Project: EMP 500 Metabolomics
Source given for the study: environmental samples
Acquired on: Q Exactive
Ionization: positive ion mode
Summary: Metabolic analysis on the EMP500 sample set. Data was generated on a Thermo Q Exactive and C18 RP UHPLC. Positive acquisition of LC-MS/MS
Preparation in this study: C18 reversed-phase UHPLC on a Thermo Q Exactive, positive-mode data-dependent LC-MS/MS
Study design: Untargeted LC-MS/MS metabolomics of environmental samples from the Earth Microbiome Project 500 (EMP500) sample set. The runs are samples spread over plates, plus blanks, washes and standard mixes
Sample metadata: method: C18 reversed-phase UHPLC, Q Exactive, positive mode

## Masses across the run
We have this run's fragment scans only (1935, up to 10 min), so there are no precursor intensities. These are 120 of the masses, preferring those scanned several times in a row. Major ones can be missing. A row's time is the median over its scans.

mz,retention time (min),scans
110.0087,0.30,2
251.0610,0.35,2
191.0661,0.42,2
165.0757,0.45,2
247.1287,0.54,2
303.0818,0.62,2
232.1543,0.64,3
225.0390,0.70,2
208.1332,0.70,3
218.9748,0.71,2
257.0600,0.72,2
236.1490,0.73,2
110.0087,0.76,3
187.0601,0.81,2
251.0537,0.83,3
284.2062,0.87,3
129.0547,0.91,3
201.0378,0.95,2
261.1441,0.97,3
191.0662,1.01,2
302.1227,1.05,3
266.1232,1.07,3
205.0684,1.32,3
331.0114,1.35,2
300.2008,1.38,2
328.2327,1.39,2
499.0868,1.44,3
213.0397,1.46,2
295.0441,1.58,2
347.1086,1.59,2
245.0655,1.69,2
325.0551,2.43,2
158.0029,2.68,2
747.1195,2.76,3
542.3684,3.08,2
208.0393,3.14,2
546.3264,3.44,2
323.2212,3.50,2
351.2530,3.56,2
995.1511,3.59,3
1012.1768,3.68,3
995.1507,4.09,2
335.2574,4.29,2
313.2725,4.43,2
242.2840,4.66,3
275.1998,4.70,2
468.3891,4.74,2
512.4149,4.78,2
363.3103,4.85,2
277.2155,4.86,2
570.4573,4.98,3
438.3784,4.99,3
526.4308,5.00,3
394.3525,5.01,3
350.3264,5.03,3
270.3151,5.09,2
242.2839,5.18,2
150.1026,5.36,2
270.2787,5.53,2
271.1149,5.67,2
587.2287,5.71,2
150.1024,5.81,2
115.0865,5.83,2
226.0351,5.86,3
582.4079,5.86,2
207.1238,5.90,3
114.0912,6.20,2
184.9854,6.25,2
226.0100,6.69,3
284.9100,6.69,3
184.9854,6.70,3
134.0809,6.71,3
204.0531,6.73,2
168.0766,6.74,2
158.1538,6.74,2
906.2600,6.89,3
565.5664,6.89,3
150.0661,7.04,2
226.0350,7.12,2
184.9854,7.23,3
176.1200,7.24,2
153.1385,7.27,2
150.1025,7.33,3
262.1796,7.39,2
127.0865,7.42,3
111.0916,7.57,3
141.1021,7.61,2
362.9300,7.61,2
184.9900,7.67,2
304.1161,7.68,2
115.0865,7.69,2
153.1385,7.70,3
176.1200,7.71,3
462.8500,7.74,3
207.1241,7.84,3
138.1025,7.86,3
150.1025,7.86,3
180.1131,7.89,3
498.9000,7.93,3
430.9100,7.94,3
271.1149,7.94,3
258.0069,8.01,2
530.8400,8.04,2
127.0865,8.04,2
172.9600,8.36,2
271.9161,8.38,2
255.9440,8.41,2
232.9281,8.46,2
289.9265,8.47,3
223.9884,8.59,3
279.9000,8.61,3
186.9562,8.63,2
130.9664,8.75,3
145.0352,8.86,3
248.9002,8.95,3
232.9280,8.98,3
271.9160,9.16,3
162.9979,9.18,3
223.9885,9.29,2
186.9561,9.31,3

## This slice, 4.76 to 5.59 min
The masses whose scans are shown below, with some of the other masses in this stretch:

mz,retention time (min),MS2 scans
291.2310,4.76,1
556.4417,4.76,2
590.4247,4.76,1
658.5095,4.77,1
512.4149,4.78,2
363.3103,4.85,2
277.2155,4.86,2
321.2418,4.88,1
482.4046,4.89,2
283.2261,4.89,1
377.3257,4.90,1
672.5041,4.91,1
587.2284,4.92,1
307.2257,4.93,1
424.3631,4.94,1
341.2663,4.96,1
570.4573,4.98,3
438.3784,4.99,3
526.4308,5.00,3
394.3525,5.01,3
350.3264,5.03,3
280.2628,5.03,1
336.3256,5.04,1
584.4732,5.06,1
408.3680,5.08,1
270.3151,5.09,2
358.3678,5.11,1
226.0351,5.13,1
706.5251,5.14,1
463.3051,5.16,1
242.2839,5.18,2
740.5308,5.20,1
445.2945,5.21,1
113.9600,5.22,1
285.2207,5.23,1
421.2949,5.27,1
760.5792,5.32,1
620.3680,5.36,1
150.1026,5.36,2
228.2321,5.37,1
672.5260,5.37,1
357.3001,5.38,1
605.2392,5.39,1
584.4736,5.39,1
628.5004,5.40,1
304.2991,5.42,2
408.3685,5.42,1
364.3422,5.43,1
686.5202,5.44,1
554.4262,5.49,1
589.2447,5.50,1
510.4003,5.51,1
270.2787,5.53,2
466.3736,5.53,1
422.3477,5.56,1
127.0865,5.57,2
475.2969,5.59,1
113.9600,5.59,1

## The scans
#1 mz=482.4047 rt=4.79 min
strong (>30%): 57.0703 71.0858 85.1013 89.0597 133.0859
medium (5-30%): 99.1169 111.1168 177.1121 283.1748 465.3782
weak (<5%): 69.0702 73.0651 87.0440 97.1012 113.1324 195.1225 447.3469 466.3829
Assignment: Ion C25H56NO7+, likely [M+NH4]+ of C25H52O7; structure open. Class: Organooxygen compounds.
Fragment ions: 465.3782: C25H53O7+ (loss of NH3) | 283.1748: C12H27O7+ | 111.1168: C8H15+ | 99.1169: C7H15+ | 85.1013: C6H13+ | 71.0858: C5H11+ | 57.0703: C4H9+

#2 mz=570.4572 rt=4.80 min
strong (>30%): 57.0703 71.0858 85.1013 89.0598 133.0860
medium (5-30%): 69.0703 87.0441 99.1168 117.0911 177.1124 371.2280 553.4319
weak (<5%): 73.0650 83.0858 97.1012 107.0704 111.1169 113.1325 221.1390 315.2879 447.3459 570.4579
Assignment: [M+NH4]+ of C29H60O9; a weak lead is CCCCCCCCCCCCCOCCOCCOCCOCCOCCOCCOCCOCCO or something close to it.
Fragment ions: 570.4579: C29H64NO9+ (precursor) | 553.4319: C29H61O9+ (loss of NH3) | 371.2280: C16H35O9+ | 177.1124: C8H17O4+ | 133.0860: C6H13O3+ | 117.0911: C6H13O2+ | 111.1169: C8H15+ | 99.1168: C7H15+ | 89.0598: C4H9O2+ | 87.0441: C4H7O2+ | 85.1013: C6H13+ | 71.0858: C5H11+ | 69.0703: C5H9+ | 57.0703: C4H9+
Structure candidates for C29H60O9 [M+NH4]+, most likely first: 41% CCCCCCCCCCCCCOCCOCCOCCOCCOCCOCCOCCOCCO | 10% CC(C)CCCCCCCCCCOCCOCCOCCOCCOCCOCCOCCOCCO | 49% something else

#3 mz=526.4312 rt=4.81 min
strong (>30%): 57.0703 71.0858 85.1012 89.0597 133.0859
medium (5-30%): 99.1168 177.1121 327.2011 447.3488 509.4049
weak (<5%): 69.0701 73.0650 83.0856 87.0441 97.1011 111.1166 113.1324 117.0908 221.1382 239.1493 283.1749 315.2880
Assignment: [M+NH4]+ of C27H56O8; a weak lead is CCCCCCCCCCCCCOCCOCCOCCOCCOCCOCCOCCO or something close to it. Class: Organooxygen compounds.
Fragment ions: 509.4049: C27H57O8+ (loss of NH3) | 327.2011: C14H31O8+ | 111.1166: C8H15+ | 99.1168: C7H15+ | 85.1012: C6H13+ | 71.0858: C5H11+ | 69.0701: C5H9+ | 57.0703: C4H9+

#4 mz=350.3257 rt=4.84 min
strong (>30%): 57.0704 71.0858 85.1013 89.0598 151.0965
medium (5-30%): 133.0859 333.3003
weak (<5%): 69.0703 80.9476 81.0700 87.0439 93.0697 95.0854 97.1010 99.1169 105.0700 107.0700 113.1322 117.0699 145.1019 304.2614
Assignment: [M+NH4]+ of C19H40O4; a weak lead is 2-[2-(2-tridecoxyethoxy)ethoxy]ethanol, CCCCCCCCCCCCCOCCOCCOCCO or something close to it. Class: Organooxygen compounds.
Fragment ions: 333.3003: C19H41O4+ (loss of NH3) | 151.0965: C6H15O4+ | 85.1013: C6H13+ | 71.0858: C5H11+ | 57.0704: C4H9+

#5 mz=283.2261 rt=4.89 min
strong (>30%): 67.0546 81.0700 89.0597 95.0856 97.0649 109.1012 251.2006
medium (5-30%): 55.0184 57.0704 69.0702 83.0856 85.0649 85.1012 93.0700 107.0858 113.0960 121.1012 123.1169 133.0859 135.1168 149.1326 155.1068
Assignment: A weak lead: FA 16:2;O methyl ester, C17H30O3, [M+H]+.
Fragment ions: 251.2006: C16H27O2+ (loss of CH4O) | 155.1068: C9H15O2+ | 149.1326: C11H17+ | 135.1168: C10H15+ | 123.1169: C9H15+ | 121.1012: C9H13+ | 113.0960: C7H13O+ | 109.1012: C8H13+ | 107.0858: C8H11+ | 97.0649: C6H9O+ | 95.0856: C7H11+ | 93.0700: C7H9+ | 85.1012: C6H13+ | 85.0649: C5H9O+ | 83.0856: C6H11+ | 81.0700: C6H9+ | 69.0702: C5H9+ | 67.0546: C5H7+ | 57.0704: C4H9+ | 55.0184: C3H3O+

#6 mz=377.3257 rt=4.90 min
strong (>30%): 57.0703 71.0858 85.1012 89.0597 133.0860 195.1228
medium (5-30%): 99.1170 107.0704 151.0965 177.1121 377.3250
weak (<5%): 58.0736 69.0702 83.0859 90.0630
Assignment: [M+H]+ of C21H44O5; a weak lead is 2-[2-[2-(2-tridecoxyethoxy)ethoxy]ethoxy]ethanol, CCCCCCCCCCCCCOCCOCCOCCOCCO or something close to it. Class: Organooxygen compounds.
Fragment ions: 377.3250: C21H45O5+ (precursor) | 195.1228: C8H19O5+ | 151.0965: C6H15O4+ | 107.0704: C4H11O3+ | 99.1170: C7H15+ | 85.1012: C6H13+ | 71.0858: C5H11+ | 69.0702: C5H9+ | 57.0703: C4H9+

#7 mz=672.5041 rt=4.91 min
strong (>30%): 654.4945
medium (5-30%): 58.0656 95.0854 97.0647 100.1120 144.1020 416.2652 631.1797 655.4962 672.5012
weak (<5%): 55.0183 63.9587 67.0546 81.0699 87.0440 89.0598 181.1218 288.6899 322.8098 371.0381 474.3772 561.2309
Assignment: Mass differences fit H2O to 654.4945. Tentative formulas, best first: C37H70NO9+ 0.87. The first would be C37H69NO9 as [M+H]+. If C37H70NO9+: fragment formulas: 654.4945 C37H68NO8+, 474.3772 C26H52NO6+, 416.2652 C21H38NO7+, 144.1020 C7H14NO2+, 100.1120 C6H14N+, 97.0647 C6H9O+, 95.0854 C7H11+, 58.0656 C3H8N+, 55.0183 C3H3O+. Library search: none.

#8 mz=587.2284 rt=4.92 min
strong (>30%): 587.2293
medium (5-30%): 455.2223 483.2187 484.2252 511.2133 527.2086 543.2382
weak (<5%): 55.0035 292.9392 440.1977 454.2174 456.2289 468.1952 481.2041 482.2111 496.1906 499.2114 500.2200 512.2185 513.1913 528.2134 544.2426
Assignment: Ion C35H31N4O5+, likely [M+H]+ of C35H30N4O5; structure open. Class: Tetrapyrroles and derivatives.
Fragment ions: 587.2293: C35H31N4O5+ (precursor) | 543.2382: C34H31N4O3+ (loss of CO2) | 527.2086: C33H27N4O3+ (loss of C2H4O2) | 513.1913: C32H25N4O3+ (loss of C3H6O2) | 511.2133: C33H27N4O2+ (loss of C2H4O3) | 499.2114: C32H27N4O2+ (loss of C3H4O3) | 496.1906: C34H26NO3+ (loss of CH5N3O2) | 482.2111: C34H28NO2+ | 481.2041: C32H25N4O+ | 468.1952: C33H26NO2+ | 456.2289: C31H28N4+•
Structure candidates for C35H30N4O5 [M+H]+, most likely first: 44% C=CC1=C(C)c2cc3[nH]c(c(C=CC(=O)O)c3C)c3c4nc(cc5[nH]c(cc1n2)c(C)c5C=C)C(C)=C4C(=O)C3C(=O)OC | 56% something else

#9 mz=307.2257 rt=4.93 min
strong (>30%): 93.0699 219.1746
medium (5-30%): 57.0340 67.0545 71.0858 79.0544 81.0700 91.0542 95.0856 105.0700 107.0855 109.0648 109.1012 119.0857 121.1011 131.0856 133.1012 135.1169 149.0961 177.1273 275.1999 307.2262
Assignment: Composition C19H31O3+; not identified further.
Fragment ions: 307.2262: C19H31O3+ (precursor) | 275.1999: C18H27O2+ (loss of CH4O) | 219.1746: C15H23O+ (loss of C4H8O2) | 177.1273: C12H17O+ | 149.0961: C10H13O+ | 135.1169: C10H15+ | 133.1012: C10H13+ | 131.0856: C10H11+ | 121.1011: C9H13+ | 119.0857: C9H11+ | 109.1012: C8H13+ | 109.0648: C7H9O+ | 107.0855: C8H11+ | 105.0700: C8H9+ | 95.0856: C7H11+ | 93.0699: C7H9+ | 91.0542: C7H7+ | 81.0700: C6H9+ | 79.0544: C6H7+ | 71.0858: C5H11+ | 67.0545: C5H7+ | 57.0340: C3H5O+

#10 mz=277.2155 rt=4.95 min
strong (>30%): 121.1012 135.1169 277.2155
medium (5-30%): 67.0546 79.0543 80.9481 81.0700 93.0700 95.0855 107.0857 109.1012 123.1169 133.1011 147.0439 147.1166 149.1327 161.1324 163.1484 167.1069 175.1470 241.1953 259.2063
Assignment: Composition C18H29O2+; not identified further. Class: Fatty Acyls.
Fragment ions: 277.2155: C18H29O2+ (precursor) | 259.2063: C18H27O+ (loss of H2O) | 241.1953: C18H25+ (loss of 2 H2O) | 167.1069: C10H15O2+ | 163.1484: C12H19+ | 161.1324: C12H17+ | 149.1327: C11H17+ | 147.1166: C11H15+ | 135.1169: C10H15+ | 133.1011: C10H13+ | 123.1169: C9H15+ | 121.1012: C9H13+ | 109.1012: C8H13+ | 107.0857: C8H11+ | 95.0855: C7H11+ | 93.0700: C7H9+ | 81.0700: C6H9+ | 79.0543: C6H7+ | 67.0546: C5H7+

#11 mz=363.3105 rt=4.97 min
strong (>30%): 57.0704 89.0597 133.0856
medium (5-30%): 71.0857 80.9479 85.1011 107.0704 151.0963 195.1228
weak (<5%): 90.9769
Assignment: C20H42O5, [M+H]+: 3,6,9,12-Tetraoxatetracosan-1-ol or an isomer (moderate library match). CCCCCCCCCCCCOCCOCCOCCOCCO Branching and double-bond position are not determined by this spectrum.
Fragment ions: 195.1228: C8H19O5+ | 151.0963: C6H15O4+ | 107.0704: C4H11O3+ | 85.1011: C6H13+ | 71.0857: C5H11+ | 57.0704: C4H9+

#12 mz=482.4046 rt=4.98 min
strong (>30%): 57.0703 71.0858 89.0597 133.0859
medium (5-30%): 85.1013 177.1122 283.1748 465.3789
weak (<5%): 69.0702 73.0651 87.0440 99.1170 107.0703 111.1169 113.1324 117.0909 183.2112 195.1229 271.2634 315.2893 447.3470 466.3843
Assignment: Ion C25H56NO7+, likely [M+NH4]+ of C25H52O7; structure open. Class: Organooxygen compounds.
Fragment ions: 465.3789: C25H53O7+ (loss of NH3) | 283.1748: C12H27O7+ | 85.1013: C6H13+ | 71.0858: C5H11+ | 57.0703: C4H9+

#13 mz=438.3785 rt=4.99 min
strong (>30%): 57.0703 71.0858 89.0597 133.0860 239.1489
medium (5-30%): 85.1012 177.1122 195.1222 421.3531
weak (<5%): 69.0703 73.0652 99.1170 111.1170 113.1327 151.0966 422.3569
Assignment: Ion C23H52NO6+, likely [M+NH4]+ of C23H48O6; structure open. Class: Organooxygen compounds.
Fragment ions: 421.3531: C23H49O6+ (loss of NH3) | 239.1489: C10H23O6+ | 195.1222: C8H19O5+ | 151.0966: C6H15O4+ | 85.1012: C6H13+ | 71.0858: C5H11+ | 57.0703: C4H9+

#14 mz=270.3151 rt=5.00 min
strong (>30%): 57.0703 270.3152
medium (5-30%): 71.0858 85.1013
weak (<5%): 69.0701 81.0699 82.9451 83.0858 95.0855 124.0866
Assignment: Composition C18H40N+; not identified further. Class: Organonitrogen compounds.
Fragment ions: 270.3152: C18H40N+ (precursor) | 85.1013: C6H13+ | 71.0858: C5H11+ | 57.0703: C4H9+

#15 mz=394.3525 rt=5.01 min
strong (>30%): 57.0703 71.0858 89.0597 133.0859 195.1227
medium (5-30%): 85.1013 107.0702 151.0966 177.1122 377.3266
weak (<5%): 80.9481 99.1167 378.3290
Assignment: Ion C21H48NO5+, likely [M+NH4]+ of C21H44O5; structure open. Class: Organooxygen compounds.
Fragment ions: 377.3266: C21H45O5+ (loss of NH3) | 195.1227: C8H19O5+ | 151.0966: C6H15O4+ | 107.0702: C4H11O3+ | 85.1013: C6H13+ | 71.0858: C5H11+ | 57.0703: C4H9+

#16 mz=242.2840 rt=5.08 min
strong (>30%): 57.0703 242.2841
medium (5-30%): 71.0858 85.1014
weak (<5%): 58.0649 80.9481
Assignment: Composition C16H36N+; not identified further. Class: Organonitrogen compounds.
Fragment ions: 242.2841: C16H36N+ (precursor) | 85.1014: C6H13+ | 71.0858: C5H11+ | 58.0649: C3H8N+ | 57.0703: C4H9+

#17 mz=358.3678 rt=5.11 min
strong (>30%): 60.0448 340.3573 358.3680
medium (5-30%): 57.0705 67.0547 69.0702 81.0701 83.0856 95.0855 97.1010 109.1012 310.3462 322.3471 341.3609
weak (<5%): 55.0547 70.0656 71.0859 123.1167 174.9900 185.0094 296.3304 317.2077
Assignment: Ion C22H48NO2+, likely [M+H]+ of C22H47NO2; structure open.
Fragment ions: 358.3680: C22H48NO2+ (precursor) | 340.3573: C22H46NO+ (loss of H2O) | 322.3471: C22H44N+ (loss of 2 H2O) | 310.3462: C21H44N+ (loss of CH4O2) | 109.1012: C8H13+ | 97.1010: C7H13+ | 95.0855: C7H11+ | 83.0856: C6H11+ | 81.0701: C6H9+ | 69.0702: C5H9+ | 67.0547: C5H7+ | 60.0448: C2H6NO+ | 57.0705: C4H9+

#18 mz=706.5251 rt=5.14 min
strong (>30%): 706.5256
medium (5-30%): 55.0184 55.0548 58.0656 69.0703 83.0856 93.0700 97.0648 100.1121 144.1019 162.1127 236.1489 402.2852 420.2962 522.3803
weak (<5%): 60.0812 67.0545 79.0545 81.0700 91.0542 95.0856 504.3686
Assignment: Tentative formulas, best first: C41H72NO8+ 0.70. The first would be C41H71NO8 as [M+H]+. If C41H72NO8+: peaks explained: 522.3803 C30H52NO6+, 504.3686 C30H50NO5+, 420.2962 C21H42NO7+, 402.2852 C21H40NO6+, 236.1489 C10H22NO5+, 162.1127 C7H16NO3+, 144.1019 C7H14NO2+, 100.1121 C6H14N+, 97.0648 C6H9O+, 95.0856 C7H11+, 93.0700 C7H9+, 91.0542 C7H7+, 83.0856 C6H11+, 81.0700 C6H9+, 79.0545 C6H7+, 69.0703 C5H9+, 67.0545 C5H7+, 60.0812 C3H10N+, 58.0656 C3H8N+, 55.0548 C4H7+, 55.0184 C3H3O+. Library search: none.

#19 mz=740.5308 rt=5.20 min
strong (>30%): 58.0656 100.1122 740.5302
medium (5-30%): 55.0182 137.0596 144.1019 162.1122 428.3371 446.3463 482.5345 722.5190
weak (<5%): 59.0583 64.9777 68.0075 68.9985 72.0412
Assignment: C41H74NO10+ fits the precursor's mass; [M+H]+ of C41H73NO10. Structure not assigned.
Fragment ions: 740.5302: C41H74NO10+ (precursor) | 722.5190: C41H72NO9+ (loss of H2O) | 446.3463: C24H48NO6+ | 428.3371: C24H46NO5+ | 162.1122: C7H16NO3+ | 144.1019: C7H14NO2+ | 137.0596: C8H9O2+ | 100.1122: C6H14N+ | 58.0656: C3H8N+ | 55.0182: C3H3O+

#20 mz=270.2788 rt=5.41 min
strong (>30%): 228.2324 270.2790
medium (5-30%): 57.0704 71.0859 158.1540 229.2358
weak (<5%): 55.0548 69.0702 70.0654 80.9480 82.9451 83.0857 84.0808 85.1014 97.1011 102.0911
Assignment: Ion C17H36NO+, likely [M+H]+ of C17H35NO; structure open.
Fragment ions: 270.2790: C17H36NO+ (precursor) | 228.2324: C14H30NO+ (loss of C3H6) | 158.1540: C9H20NO+ | 102.0911: C5H12NO+ | 97.1011: C7H13+ | 84.0808: C5H10N+ | 83.0857: C6H11+ | 71.0859: C5H11+ | 70.0654: C4H8N+ | 69.0702: C5H9+ | 57.0704: C4H9+ | 55.0548: C4H7+

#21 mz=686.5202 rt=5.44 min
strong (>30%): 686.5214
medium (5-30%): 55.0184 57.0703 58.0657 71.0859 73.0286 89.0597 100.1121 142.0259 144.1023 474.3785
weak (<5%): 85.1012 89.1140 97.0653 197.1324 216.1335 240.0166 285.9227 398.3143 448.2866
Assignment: Small ions: 144.1023 C7H14NO2+, 100.1121 C6H14N+, 97.0653 C6H9O+, 89.0597 C4H9O2+, 85.1012 C6H13+, 73.0286 C3H5O2+, 71.0859 C5H11+, 58.0657 C3H8N+, 57.0703 C4H9+, 55.0184 C3H3O+. No confident formula. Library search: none.

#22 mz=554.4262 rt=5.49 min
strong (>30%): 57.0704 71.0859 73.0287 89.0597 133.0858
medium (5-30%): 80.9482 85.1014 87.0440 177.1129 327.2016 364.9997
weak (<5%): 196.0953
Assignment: Ion C28H60NO9+, likely [M+NH4]+ of C28H56O9; structure open.
Fragment ions: 327.2016: C14H31O8+ | 177.1129: C8H17O4+ | 133.0858: C6H13O3+ | 89.0597: C4H9O2+ | 87.0440: C4H7O2+ | 85.1014: C6H13+ | 73.0287: C3H5O2+ | 71.0859: C5H11+ | 57.0704: C4H9+
Structure candidates for C28H56O9 [M+NH4]+, most likely first: 25% CCCCCCCCCCCCCC(=O)OCCOCCOCCOCCOCCOCCOCCO | 75% something else

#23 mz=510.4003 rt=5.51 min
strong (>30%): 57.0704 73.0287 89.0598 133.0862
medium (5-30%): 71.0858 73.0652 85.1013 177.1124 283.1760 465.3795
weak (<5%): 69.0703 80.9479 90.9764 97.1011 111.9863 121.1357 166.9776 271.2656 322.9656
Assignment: Ion C26H56NO8+, likely [M+NH4]+ of C26H52O8; structure open. Class: Carboxylic acids and derivatives.
Fragment ions: 465.3795: C25H53O7+ (loss of CH3NO) | 283.1760: C12H27O7+ | 177.1124: C8H17O4+ | 133.0862: C6H13O3+ | 89.0598: C4H9O2+ | 85.1013: C6H13+ | 73.0652: C4H9O+ | 73.0287: C3H5O2+ | 71.0858: C5H11+ | 57.0704: C4H9+
Structure candidates for C26H52O8 [M+NH4]+, most likely first: 5% CCCCCCCCCCCCCOCCOCCOCCOCCOCCOCCOC=O (in silico) | 5% CCCCCCCCCCCCCC(=O)OCCOCCOCCOCCOCCOCCO | 90% something else

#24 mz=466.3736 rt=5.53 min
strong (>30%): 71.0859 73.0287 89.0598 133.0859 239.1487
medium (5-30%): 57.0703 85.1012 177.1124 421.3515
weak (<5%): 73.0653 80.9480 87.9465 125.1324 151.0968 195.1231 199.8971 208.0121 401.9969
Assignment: Ion C24H52NO7+, likely [M+NH4]+ of C24H48O7; structure open. Class: Carboxylic acids and derivatives.
Fragment ions: 421.3515: C23H49O6+ (loss of CH3NO) | 239.1487: C10H23O6+ | 195.1231: C8H19O5+ | 85.1012: C6H13+ | 73.0287: C3H5O2+ | 71.0859: C5H11+ | 57.0703: C4H9+
Structure candidates for C24H48O7 [M+NH4]+, most likely first: 7% CCCCCCCCCCCCCC(=O)OCCOCCOCCOCCOCCO | 7% CCCCCCCCCCCCCOCCOCCOCCOCCOCCOC=O (in silico) | 4% CCCCCCCCCCCCOCCOCCOCCOCCOCCOC(C)=O | 82% something else

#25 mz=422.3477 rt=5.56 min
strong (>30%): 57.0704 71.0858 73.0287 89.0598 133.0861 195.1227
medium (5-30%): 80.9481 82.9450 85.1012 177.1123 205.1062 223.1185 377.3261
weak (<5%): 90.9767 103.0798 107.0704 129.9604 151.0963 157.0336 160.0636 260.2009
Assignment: Ion C22H48NO6+, likely [M+NH4]+ of C22H44O6; structure open. Class: Carboxylic acids and derivatives.
Fragment ions: 377.3261: C21H45O5+ (loss of CH3NO) | 223.1185: C9H19O6+ | 205.1062: C9H17O5+ | 195.1227: C8H19O5+ | 151.0963: C6H15O4+ | 85.1012: C6H13+ | 73.0287: C3H5O2+ | 71.0858: C5H11+ | 57.0704: C4H9+
Structure candidates for C22H44O6 [M+NH4]+, most likely first: 20% CCCCCCCCCCCCCOCCOCCOCCOCCOC=O (in silico) | 80% something else

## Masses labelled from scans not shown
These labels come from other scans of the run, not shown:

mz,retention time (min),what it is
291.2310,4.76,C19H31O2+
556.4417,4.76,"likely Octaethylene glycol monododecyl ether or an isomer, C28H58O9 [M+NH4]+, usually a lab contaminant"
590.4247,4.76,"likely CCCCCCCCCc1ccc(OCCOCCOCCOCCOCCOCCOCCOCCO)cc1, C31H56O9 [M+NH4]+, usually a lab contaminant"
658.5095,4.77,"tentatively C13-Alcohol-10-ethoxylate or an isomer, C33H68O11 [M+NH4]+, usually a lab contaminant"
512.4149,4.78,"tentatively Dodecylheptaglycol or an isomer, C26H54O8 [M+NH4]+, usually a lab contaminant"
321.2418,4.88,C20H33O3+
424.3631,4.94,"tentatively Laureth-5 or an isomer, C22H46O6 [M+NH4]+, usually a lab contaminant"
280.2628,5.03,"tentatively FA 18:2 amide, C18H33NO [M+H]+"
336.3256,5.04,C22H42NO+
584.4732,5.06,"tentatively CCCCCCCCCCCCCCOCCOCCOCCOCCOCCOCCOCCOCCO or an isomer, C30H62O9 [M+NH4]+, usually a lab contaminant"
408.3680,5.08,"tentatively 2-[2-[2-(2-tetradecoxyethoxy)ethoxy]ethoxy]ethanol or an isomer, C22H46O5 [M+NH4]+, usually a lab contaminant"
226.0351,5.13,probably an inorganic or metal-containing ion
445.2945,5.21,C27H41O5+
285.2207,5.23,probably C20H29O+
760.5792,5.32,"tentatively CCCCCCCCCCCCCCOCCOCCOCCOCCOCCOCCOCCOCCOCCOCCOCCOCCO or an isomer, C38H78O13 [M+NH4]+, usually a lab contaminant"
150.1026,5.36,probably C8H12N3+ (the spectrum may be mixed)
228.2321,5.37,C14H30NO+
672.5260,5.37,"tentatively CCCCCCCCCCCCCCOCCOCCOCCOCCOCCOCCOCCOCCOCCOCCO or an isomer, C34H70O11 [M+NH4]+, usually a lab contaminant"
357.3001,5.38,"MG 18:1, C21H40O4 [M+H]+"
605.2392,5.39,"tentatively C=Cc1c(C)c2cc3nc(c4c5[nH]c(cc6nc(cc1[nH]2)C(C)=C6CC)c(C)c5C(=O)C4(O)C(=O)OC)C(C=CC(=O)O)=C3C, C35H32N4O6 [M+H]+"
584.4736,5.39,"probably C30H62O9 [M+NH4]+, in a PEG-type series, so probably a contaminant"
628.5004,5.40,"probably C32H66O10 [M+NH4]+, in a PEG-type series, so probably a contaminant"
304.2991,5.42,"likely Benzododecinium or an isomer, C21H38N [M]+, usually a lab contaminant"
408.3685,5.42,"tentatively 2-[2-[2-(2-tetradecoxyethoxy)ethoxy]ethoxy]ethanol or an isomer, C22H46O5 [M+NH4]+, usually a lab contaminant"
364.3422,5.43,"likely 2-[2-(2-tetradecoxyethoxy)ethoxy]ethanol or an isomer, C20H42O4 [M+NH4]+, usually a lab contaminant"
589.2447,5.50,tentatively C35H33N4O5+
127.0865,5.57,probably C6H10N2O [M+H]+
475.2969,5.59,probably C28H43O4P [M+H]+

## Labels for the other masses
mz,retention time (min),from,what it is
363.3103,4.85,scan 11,"tentatively 3,6,9,12-Tetraoxatetracosan-1-ol or an isomer, C20H42O5 [M+H]+, usually a lab contaminant"
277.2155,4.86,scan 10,C18H29O2+
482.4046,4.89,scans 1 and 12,"probably C25H52O7 [M+NH4]+, in a PEG-type series, so probably a contaminant"
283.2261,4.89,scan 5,"tentatively FA 16:2;O methyl ester, C17H30O3 [M+H]+"
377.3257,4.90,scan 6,"tentatively 2-[2-[2-(2-tridecoxyethoxy)ethoxy]ethoxy]ethanol or an isomer, C21H44O5 [M+H]+, usually a lab contaminant"
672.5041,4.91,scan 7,not assigned
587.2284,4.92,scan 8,probably C35H30N4O5 [M+H]+
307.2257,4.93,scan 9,C19H31O3+
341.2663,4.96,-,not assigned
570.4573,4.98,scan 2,"tentatively CCCCCCCCCCCCCOCCOCCOCCOCCOCCOCCOCCOCCO or an isomer, C29H60O9 [M+NH4]+, usually a lab contaminant"
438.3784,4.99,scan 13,"probably C23H48O6 [M+NH4]+, in a PEG-type series, so probably a contaminant"
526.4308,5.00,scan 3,"tentatively CCCCCCCCCCCCCOCCOCCOCCOCCOCCOCCOCCO or an isomer, C27H56O8 [M+NH4]+, usually a lab contaminant"
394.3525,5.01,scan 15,"probably C21H44O5 [M+NH4]+, in a PEG-type series, so probably a contaminant"
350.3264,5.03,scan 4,"tentatively 2-[2-(2-tridecoxyethoxy)ethoxy]ethanol or an isomer, C19H40O4 [M+NH4]+, usually a lab contaminant"
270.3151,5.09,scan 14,C18H40N+
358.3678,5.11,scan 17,probably C22H47NO2 [M+H]+
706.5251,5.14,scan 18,not assigned
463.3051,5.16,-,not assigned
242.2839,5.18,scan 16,C16H36N+
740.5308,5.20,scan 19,probably C41H73NO10 [M+H]+
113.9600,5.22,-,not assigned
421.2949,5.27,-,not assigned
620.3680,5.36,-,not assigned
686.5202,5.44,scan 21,not assigned
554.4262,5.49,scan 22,probably C28H56O9 [M+NH4]+
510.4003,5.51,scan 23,probably C26H52O8 [M+NH4]+
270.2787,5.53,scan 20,probably C17H35NO [M+H]+
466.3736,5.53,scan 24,probably C24H48O7 [M+NH4]+
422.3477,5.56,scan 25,probably C22H44O6 [M+NH4]+
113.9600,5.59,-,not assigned